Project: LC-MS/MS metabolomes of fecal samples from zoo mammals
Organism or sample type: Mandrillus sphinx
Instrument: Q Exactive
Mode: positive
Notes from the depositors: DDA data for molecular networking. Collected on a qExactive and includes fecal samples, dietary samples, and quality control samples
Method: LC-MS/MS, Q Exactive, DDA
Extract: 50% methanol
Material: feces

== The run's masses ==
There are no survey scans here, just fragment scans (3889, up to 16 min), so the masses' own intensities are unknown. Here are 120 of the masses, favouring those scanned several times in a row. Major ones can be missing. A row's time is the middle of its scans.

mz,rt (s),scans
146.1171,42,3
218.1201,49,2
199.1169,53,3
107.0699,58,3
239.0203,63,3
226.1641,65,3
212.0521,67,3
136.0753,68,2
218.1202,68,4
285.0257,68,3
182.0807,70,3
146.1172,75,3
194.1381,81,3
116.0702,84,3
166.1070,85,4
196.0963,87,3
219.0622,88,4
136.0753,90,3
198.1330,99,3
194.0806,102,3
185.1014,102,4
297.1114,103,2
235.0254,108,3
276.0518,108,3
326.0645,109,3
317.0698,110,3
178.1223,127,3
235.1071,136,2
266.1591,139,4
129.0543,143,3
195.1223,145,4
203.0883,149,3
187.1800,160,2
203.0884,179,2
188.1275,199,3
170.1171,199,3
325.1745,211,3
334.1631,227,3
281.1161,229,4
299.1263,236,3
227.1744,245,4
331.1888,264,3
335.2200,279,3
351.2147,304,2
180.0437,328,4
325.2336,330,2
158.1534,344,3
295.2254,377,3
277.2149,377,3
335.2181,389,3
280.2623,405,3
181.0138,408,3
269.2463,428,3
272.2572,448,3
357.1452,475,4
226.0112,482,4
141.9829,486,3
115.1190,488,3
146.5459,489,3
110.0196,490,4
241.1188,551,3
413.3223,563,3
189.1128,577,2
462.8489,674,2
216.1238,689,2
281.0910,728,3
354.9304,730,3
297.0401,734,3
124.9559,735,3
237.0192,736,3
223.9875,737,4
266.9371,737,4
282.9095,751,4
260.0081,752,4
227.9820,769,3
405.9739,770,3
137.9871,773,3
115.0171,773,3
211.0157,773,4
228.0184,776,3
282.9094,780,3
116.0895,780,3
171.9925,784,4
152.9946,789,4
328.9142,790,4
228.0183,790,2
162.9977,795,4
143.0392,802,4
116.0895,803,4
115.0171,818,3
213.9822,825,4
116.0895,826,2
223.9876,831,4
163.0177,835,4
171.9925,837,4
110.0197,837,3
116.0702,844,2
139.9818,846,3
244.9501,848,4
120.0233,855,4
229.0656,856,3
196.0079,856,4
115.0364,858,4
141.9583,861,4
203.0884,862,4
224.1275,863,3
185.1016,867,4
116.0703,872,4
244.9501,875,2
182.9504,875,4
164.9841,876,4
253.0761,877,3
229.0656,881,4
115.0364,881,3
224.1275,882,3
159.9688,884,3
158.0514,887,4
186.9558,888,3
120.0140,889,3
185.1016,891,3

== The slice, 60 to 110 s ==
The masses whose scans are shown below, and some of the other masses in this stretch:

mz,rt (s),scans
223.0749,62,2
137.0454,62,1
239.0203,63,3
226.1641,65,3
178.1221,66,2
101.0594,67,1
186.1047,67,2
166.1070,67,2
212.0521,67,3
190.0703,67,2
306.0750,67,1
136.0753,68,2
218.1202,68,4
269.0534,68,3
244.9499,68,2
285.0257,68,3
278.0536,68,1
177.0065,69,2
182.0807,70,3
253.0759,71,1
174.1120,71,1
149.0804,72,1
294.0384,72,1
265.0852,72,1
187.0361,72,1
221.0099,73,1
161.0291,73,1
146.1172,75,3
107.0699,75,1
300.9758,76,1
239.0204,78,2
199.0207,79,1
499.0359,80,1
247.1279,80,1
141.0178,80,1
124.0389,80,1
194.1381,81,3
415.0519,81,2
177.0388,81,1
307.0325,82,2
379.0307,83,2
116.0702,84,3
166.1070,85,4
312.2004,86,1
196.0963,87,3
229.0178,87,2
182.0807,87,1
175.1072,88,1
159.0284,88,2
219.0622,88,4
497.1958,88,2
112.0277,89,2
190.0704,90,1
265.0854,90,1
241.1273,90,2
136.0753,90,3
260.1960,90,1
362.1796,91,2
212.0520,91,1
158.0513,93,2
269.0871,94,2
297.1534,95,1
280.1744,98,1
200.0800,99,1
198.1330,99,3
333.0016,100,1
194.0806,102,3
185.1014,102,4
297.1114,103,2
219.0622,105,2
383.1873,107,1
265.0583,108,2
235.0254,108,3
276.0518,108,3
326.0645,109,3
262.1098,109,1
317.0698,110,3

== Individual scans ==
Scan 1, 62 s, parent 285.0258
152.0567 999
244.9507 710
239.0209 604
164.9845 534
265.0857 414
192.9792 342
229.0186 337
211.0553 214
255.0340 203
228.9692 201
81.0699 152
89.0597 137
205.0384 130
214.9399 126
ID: Probably not a sample metabolite as such: iron adduct ion, FeC7H17O8+. This scan alone may not settle the call.

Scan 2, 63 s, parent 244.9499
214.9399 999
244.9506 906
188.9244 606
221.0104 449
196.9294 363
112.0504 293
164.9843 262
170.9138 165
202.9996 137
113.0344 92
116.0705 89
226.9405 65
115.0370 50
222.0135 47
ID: Likely inorganic or metal-containing ion.

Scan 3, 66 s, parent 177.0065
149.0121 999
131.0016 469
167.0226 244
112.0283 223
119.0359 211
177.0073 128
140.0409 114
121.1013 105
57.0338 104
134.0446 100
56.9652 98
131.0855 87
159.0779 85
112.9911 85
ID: Likely metal adduct ion.

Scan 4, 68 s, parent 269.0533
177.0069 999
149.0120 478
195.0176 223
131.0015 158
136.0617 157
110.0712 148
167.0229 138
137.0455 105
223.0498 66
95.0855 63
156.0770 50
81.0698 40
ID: Likely metal adduct ion.

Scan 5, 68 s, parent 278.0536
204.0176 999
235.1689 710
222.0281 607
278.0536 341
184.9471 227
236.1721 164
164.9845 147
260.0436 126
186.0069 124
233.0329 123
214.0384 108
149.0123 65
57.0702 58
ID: Precursor loses H2O to 260.0436, CH3NO to 233.0329, CH2O2 + H2O to 214.0384. Low-mass fragments fit 57.0702 C4H9+.

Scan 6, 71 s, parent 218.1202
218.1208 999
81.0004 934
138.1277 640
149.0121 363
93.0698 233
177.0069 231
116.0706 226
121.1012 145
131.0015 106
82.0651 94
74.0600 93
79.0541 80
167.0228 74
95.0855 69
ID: C10H20NO2S+; most likely C10H19NO2S as [M+H]+. No structure assigned. Class: Sulfonyls.
Fragment ions: m/z 218.1208 C10H20NO2S+ precursor | m/z 138.1277 C9H16N+ loss of CH4O2S | m/z 121.1012 C9H13+ | m/z 116.0706 C5H10NO2+ loss of C5H10S | m/z 95.0855 C7H11+ loss of C3H9NO2S | m/z 93.0698 C7H9+ | m/z 82.0651 C5H8N+ loss of C5H12O2S | m/z 81.0004 CH5O2S+ loss of C9H15N | m/z 79.0541 C6H7+ | m/z 74.0600 C3H8NO+ loss of C7H12OS
Ranked candidates for C10H19NO2S [M+H]+: 9-methylsulfonylnonanenitrile, CS(=O)(=O)CCCCCCCCC#N: 46% | something else: 54%

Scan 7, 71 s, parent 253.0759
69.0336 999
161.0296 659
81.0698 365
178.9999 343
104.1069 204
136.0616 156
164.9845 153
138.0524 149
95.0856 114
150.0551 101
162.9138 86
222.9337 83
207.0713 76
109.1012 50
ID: Low-mass fragments fit 95.0856 C7H11+, 81.0698 C6H9+, 69.0336 C4H5O+.

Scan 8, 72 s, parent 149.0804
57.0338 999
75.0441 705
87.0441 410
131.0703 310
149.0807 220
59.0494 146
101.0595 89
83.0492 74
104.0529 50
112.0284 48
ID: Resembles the [M+H]+ spectrum of Ethylene glycol diglycidyl ether (C(COCC1CO1)OCC1CO1, m/z 175.0965); the precursor differs by -C2H2. So [M+H]+ of C6H12O4. Reads as C2H2 fewer. The formula is firmer than the structure.
Fragment ions: m/z 149.0807 C6H13O4+ precursor | m/z 131.0703 C6H11O3+ loss of H2O | m/z 101.0595 C5H9O2+ loss of CH4O2 | m/z 87.0441 C4H7O2+ loss of C2H6O2 | m/z 83.0492 C5H7O+ | m/z 75.0441 C3H7O2+ loss of C3H6O2 | m/z 59.0494 C3H7O+ loss of C3H6O3 | m/z 57.0338 C3H5O+ loss of C3H8O3

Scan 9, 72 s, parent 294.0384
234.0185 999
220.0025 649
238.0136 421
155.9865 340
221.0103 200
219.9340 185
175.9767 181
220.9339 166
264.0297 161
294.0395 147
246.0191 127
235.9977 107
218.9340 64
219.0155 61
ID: Precursor loses CH2O to 264.0297, C2H4O2 to 234.0185.

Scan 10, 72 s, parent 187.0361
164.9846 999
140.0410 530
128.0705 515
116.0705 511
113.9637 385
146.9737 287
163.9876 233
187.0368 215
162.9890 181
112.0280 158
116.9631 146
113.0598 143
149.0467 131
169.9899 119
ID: Not annotated.

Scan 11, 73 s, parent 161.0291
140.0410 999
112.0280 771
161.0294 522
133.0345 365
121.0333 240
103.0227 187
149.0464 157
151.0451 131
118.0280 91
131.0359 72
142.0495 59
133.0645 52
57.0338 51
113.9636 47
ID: Probably not a sample metabolite as such: magnesium adduct ion, MgC5H8NO2Na+.

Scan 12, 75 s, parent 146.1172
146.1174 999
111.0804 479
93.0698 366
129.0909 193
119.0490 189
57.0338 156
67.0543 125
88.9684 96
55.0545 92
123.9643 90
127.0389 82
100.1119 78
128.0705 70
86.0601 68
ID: Composition C7H16NO2+; not identified further.
Fragment ions: m/z 146.1174 C7H16NO2+ precursor | m/z 129.0909 C7H13O2+ loss of NH3 | m/z 111.0804 C7H11O+ loss of H2O + NH3 | m/z 100.1119 C6H14N+ loss of CH2O2 | m/z 93.0698 C7H9+ loss of 2 H2O + NH3 | m/z 86.0601 C4H8NO+ loss of C3H8O | m/z 67.0543 C5H7+ | m/z 57.0338 C3H5O+ loss of C4H11NO | m/z 55.0545 C4H7+ loss of C3H9NO2

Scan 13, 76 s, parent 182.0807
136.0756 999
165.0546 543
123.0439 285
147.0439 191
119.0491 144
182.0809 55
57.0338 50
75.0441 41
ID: [M+H]+, C9H11NO3, NC(Cc1ccc(O)cc1)C(=O)O, Tyrosine [level 2]. Belongs to Carboxylic acids and derivatives.
Fragment ions: m/z 182.0809 C9H12NO3+ precursor | m/z 165.0546 C9H9O3+ loss of NH3 | m/z 147.0439 C9H7O2+ loss of H2O + NH3 | m/z 136.0756 C8H10NO+ loss of CH2O2 | m/z 123.0439 C7H7O2+ loss of C2H5NO | m/z 119.0491 C8H7O+ loss of CH5NO2

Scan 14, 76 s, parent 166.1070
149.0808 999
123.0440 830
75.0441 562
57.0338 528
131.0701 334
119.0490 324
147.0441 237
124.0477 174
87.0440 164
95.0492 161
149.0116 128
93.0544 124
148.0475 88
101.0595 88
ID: Composition C6H16NO4+; not identified further.
Fragment ions: m/z 149.0808 C6H13O4+ loss of NH3 | m/z 131.0701 C6H11O3+ loss of H2O + NH3 | m/z 101.0595 C5H9O2+ | m/z 95.0492 C6H7O+ | m/z 93.0544 C3H9O3+ loss of C3H7NO | m/z 87.0440 C4H7O2+ | m/z 75.0441 C3H7O2+ loss of C3H9NO2 | m/z 57.0338 C3H5O+

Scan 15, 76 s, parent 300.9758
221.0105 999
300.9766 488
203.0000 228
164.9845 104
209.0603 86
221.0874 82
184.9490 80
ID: Precursor loses HPO3 to 221.0105, H3PO4 to 203.0000.

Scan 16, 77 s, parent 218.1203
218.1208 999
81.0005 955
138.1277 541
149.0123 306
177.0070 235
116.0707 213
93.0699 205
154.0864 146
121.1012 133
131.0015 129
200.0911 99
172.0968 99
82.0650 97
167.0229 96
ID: C10H20NO2S+; most likely C10H19NO2S as [M+H]+. No structure assigned.
Fragment ions: m/z 218.1208 C10H20NO2S+ precursor | m/z 154.0864 C8H12NO2+ | m/z 138.1277 C9H16N+ loss of CH4O2S | m/z 121.1012 C9H13+ | m/z 116.0707 C5H10NO2+ loss of C5H10S | m/z 93.0699 C7H9+ | m/z 82.0650 C5H8N+ loss of C5H12O2S | m/z 81.0005 CH5O2S+ loss of C9H15N
Ranked candidates for C10H19NO2S [M+H]+: 9-methylsulfonylnonanenitrile, CS(=O)(=O)CCCCCCCCC#N: 46% | something else: 54%

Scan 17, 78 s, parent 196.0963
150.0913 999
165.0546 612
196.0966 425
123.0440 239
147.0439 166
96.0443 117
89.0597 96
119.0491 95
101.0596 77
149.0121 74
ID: [M+H]+ of C10H13NO3. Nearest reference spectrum N-Methyltyrosine, CNC(Cc1ccc(O)cc1)C(=O)O; the fit is partial, so an isomer is as likely.
Fragment ions: m/z 196.0966 C10H14NO3+ precursor | m/z 165.0546 C9H9O3+ loss of CH5N | m/z 150.0913 C9H12NO+ loss of CH2O2 | m/z 147.0439 C9H7O2+ | m/z 123.0440 C7H7O2+ loss of C3H7NO | m/z 119.0491 C8H7O+ loss of C2H7NO2

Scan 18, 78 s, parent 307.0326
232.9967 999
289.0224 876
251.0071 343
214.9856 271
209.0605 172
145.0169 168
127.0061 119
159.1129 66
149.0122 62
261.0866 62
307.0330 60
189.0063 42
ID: Likely metal adduct ion.

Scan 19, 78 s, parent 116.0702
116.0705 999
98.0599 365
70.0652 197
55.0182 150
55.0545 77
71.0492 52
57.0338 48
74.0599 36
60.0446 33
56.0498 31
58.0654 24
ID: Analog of 5-aminolevulinic acid (NCC(=O)CCC(=O)O); mass difference -15.9949, -O. Likely C5H9NO2, observed as [M+H]+. Reads as one oxygen fewer (a deoxy form). Treat the relationship as a lead only.
Fragment ions: m/z 116.0705 C5H10NO2+ precursor | m/z 98.0599 C5H8NO+ loss of H2O | m/z 71.0492 C4H7O+ loss of CH3NO | m/z 70.0652 C4H8N+ loss of CH2O2 | m/z 60.0446 C2H6NO+ loss of C3H4O | m/z 58.0654 C3H8N+ loss of C2H2O2 | m/z 57.0338 C3H5O+ loss of C2H5NO | m/z 56.0498 C3H6N+ loss of C2H4O2 | m/z 55.0545 C4H7+ loss of CH3NO2 | m/z 55.0182 C3H3O+ loss of C2H7NO

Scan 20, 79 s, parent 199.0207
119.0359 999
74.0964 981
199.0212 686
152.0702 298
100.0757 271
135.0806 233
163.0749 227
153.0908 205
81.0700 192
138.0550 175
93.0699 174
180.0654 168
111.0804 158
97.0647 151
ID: C6H8NaO6+; most likely C6H8O6 as [M+Na]+. No structure assigned. Some main peaks are unassigned, so the spectrum may be mixed.

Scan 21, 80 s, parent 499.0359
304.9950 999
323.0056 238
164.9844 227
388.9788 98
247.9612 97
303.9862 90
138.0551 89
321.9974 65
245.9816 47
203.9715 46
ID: Precursor loses C6H8O6 to 323.0056. Low-mass fragments fit 138.0551 C7H8NO2+.

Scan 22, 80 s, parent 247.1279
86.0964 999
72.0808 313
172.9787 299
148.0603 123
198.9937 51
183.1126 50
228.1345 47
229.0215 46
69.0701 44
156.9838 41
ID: C10H19N2O5+; most likely C10H18N2O5 as [M+H]+. No structure assigned.
Fragment ions: m/z 183.1126 C9H15N2O2+ loss of CH2O2 + H2O | m/z 148.0603 C5H10NO4+ loss of C5H9NO | m/z 86.0964 C5H12N+ loss of C5H7NO5 | m/z 72.0808 C4H10N+ loss of C6H9NO5 | m/z 69.0701 C5H9+ loss of C5H10N2O5
Ranked candidates for C10H18N2O5 [M+H]+: Ile-Asp, CCC(C)C(N)C(=O)NC(CC(=O)O)C(=O)O: 13% | Leu-Asp, CC(C)CC(N)C(=O)NC(CC(=O)O)C(=O)O: 11% | Asp-Ile, CCC(C)C(NC(=O)C(N)CC(=O)O)C(=O)O: 7% | something else: 69%

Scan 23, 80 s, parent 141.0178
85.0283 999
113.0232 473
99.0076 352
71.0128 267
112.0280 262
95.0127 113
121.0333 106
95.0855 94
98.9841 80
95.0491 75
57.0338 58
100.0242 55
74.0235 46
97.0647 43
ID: Composition C6H5O4+; not identified further.
Fragment ions: m/z 113.0232 C5H5O3+ loss of CO | m/z 99.0076 C4H3O3+ loss of C2H2O | m/z 95.0127 C5H3O2+ loss of CH2O2 | m/z 85.0283 C4H5O2+ loss of C2O2 | m/z 71.0128 C3H3O2+ loss of C3H2O2 | m/z 57.0338 C3H5O+ loss of C3O3

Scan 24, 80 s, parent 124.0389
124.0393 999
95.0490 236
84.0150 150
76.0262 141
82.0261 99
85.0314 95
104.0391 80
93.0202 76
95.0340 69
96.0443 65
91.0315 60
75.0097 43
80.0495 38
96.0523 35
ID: C6H6NO2+; most likely C6H5NO2 as [M+H]+. No structure assigned.

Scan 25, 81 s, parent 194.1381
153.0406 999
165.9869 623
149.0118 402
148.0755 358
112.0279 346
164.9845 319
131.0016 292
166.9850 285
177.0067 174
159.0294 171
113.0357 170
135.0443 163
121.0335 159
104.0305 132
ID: Ion formula probably C8H20NO4+. Another ion of the same compound would help confirm this. Some main peaks are unassigned, so the spectrum may be mixed.

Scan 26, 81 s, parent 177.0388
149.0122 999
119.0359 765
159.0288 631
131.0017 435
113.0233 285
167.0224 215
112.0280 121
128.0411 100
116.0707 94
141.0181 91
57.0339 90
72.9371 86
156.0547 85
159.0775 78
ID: Comes out with scan 20, and together they fit one molecule, C6H8O6, as [M+Na]+ there and [M+H]+ here. So this ion is probably C6H9O6+.

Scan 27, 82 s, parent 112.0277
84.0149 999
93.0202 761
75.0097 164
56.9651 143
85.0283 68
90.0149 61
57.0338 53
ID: Not annotated.

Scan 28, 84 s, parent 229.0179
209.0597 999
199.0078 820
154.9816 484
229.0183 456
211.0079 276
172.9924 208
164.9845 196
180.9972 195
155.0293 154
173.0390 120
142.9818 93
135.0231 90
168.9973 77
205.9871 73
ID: Precursor loses H2O to 211.0079, CH2O to 199.0078.

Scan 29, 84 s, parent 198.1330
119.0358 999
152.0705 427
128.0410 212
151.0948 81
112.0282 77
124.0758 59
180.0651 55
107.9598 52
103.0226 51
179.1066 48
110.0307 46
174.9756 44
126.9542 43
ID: Composition C7H20NO5+; not identified further. This scan alone may not settle the call. Some main peaks are unassigned, so the spectrum may be mixed.

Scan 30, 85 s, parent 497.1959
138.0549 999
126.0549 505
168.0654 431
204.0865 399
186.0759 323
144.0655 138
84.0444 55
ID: Putatively (NAG)(NAM)-None (C19H32N2O13, [M+H]+): CC(=O)NC1C(OC2C(CO)OC(O)C(NC(C)=O)C2OC(C)C(=O)O)OC(CO)C(O)C1O.
Fragment ions: m/z 204.0865 C8H14NO5+ HexNAc oxonium | m/z 186.0759 C8H12NO4+ | m/z 168.0654 C8H10NO3+ | m/z 144.0655 C6H10NO3+ | m/z 138.0549 C7H8NO2+ | m/z 126.0549 C6H8NO2+ | m/z 84.0444 C4H6NO+

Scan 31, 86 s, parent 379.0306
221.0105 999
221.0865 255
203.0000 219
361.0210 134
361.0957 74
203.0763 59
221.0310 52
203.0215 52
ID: Precursor loses H2O to 361.0210, C6H8O6 to 203.0000. Tentative formulas, best first: C16H12ClN2O7+, score 0.12.

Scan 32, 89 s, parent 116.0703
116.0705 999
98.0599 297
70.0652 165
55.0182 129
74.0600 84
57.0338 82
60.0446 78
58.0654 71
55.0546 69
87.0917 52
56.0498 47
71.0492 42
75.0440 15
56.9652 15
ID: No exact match. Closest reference: 5-aminolevulinic acid, NCC(=O)CCC(=O)O ([M+H]+ 132.0655), shifted by -15.9949 (-O). Formula C5H9NO2, [M+H]+. The link is tentative.
Fragment ions: m/z 116.0705 C5H10NO2+ precursor | m/z 98.0599 C5H8NO+ loss of H2O | m/z 71.0492 C4H7O+ loss of CH3NO | m/z 70.0652 C4H8N+ loss of CH2O2 | m/z 60.0446 C2H6NO+ loss of C3H4O | m/z 58.0654 C3H8N+ loss of C2H2O2 | m/z 57.0338 C3H5O+ loss of C2H5NO | m/z 56.0498 C3H6N+ loss of C2H4O2 | m/z 55.0546 C4H7+ loss of CH3NO2 | m/z 55.0182 C3H3O+ loss of C2H7NO

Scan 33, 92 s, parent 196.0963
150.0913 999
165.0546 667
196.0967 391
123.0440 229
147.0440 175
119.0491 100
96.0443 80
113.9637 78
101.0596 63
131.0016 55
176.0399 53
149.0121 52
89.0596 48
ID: [M+H]+ of C10H13NO3. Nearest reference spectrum N-Methyltyrosine, CNC(Cc1ccc(O)cc1)C(=O)O; the fit is partial, so an isomer is as likely. Class: Organic acids and derivatives / Carboxylic acids and derivatives.
Fragment ions: m/z 196.0967 C10H14NO3+ precursor | m/z 165.0546 C9H9O3+ loss of CH5N | m/z 150.0913 C9H12NO+ loss of CH2O2 | m/z 147.0440 C9H7O2+ | m/z 123.0440 C7H7O2+ loss of C3H7NO | m/z 119.0491 C8H7O+ loss of C2H7NO2

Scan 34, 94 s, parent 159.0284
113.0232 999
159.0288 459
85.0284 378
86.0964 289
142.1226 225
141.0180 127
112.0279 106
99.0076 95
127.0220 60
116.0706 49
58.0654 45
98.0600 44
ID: Precursor loses H2O to 141.0180, CH2O2 to 113.0232, C2H2O3 to 85.0284. Low-mass fragments fit 141.0180 C6H5O4+, 113.0232 C5H5O3+, 99.0076 C4H3O3+, 85.0284 C4H5O2+.

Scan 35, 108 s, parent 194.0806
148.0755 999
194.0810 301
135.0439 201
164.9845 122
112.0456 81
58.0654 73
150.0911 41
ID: Composition C10H12NO3+; not identified further.
Fragment ions: m/z 194.0810 C10H12NO3+ precursor | m/z 150.0911 C9H12NO+ loss of CO2 | m/z 148.0755 C9H10NO+ loss of CH2O2 | m/z 135.0439 C8H7O2+ loss of C2H5NO | m/z 58.0654 C3H8N+ loss of C7H4O3

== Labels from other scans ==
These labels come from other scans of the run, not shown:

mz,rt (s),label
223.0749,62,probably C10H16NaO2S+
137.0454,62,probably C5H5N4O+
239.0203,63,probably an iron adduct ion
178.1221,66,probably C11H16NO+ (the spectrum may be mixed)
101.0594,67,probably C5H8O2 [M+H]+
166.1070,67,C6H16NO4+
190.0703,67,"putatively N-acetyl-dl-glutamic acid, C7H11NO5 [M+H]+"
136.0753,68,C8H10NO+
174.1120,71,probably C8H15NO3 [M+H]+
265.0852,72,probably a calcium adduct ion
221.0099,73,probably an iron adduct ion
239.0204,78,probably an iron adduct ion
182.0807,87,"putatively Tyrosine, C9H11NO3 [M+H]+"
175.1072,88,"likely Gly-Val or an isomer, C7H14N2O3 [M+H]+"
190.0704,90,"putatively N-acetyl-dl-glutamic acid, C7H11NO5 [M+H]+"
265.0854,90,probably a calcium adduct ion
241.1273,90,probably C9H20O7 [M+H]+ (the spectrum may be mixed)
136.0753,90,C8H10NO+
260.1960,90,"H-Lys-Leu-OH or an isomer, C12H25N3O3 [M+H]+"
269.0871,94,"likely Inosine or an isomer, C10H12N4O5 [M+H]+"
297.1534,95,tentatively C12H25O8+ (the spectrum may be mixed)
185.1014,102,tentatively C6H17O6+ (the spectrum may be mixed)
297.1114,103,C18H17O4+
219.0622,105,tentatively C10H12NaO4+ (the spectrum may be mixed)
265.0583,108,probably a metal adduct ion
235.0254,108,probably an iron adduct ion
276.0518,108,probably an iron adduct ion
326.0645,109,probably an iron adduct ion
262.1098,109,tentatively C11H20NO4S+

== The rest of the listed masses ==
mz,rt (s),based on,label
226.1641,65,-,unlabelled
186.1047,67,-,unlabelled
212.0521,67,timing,probably [M+Na]+ of the molecule that gives 190.0703 (putatively N-acetyl-dl-glutamic acid)
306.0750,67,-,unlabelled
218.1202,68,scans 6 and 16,probably C10H19NO2S [M+H]+
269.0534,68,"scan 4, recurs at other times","probably a metal adduct ion (perhaps background, or a peak's tail)"
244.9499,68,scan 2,probably an inorganic or metal-containing ion
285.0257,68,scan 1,probably an iron adduct ion
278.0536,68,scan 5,unlabelled
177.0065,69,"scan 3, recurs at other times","probably a metal adduct ion (perhaps background, or a peak's tail)"
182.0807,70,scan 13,"putatively Tyrosine, C9H11NO3 [M+H]+"
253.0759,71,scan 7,unlabelled
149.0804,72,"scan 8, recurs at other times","probably C6H12O4 [M+H]+ (perhaps background, or a peak's tail)"
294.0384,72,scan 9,unlabelled
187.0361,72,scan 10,unlabelled
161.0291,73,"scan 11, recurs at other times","probably a magnesium adduct ion (perhaps background, or a peak's tail)"
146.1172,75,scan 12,C7H16NO2+
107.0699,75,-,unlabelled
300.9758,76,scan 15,unlabelled
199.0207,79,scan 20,probably C6H8O6 [M+Na]+ (the spectrum may be mixed)
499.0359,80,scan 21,unlabelled
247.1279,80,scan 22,probably C10H18N2O5 [M+H]+
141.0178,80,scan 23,C6H5O4+
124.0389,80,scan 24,probably C6H5NO2 [M+H]+
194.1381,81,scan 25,tentatively C8H20NO4+ (the spectrum may be mixed)
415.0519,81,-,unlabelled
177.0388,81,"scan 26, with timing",probably [M+H]+ of the molecule that gives 199.0207 (C6H8O6)
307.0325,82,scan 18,probably a metal adduct ion
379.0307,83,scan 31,unlabelled
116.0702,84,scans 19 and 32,probably C5H9NO2 [M+H]+
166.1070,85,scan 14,C6H16NO4+
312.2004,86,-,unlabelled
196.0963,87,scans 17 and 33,"tentatively N-Methyltyrosine or an isomer, C10H13NO3 [M+H]+"
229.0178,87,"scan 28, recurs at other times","unlabelled (perhaps background, or a peak's tail)"
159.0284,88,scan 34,unlabelled
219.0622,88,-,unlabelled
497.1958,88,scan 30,"putatively (NAG)(NAM)-None, C19H32N2O13 [M+H]+"
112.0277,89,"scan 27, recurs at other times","unlabelled (perhaps background, or a peak's tail)"
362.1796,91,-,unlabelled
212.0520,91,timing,probably [M+Na]+ of the molecule that gives 190.0704 (putatively N-acetyl-dl-glutamic acid)
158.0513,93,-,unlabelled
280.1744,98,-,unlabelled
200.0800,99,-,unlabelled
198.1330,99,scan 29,probably C7H20NO5+ (the spectrum may be mixed)
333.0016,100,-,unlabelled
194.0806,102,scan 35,C10H12NO3+
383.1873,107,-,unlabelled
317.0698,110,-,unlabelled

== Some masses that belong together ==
- At 67 s, 2 masses probably come from one molecule, putatively N-acetyl-dl-glutamic acid (C7H11NO5): 190.0703 [M+H]+ and 212.0521 [M+Na]+.
- At 79 s, 2 masses probably come from one molecule, C6H8O6: 199.0207 [M+Na]+ and 177.0388 [M+H]+.
- At 90 s, 2 masses probably come from one molecule, putatively N-acetyl-dl-glutamic acid (C7H11NO5): 190.0704 [M+H]+ and 212.0520 [M+Na]+.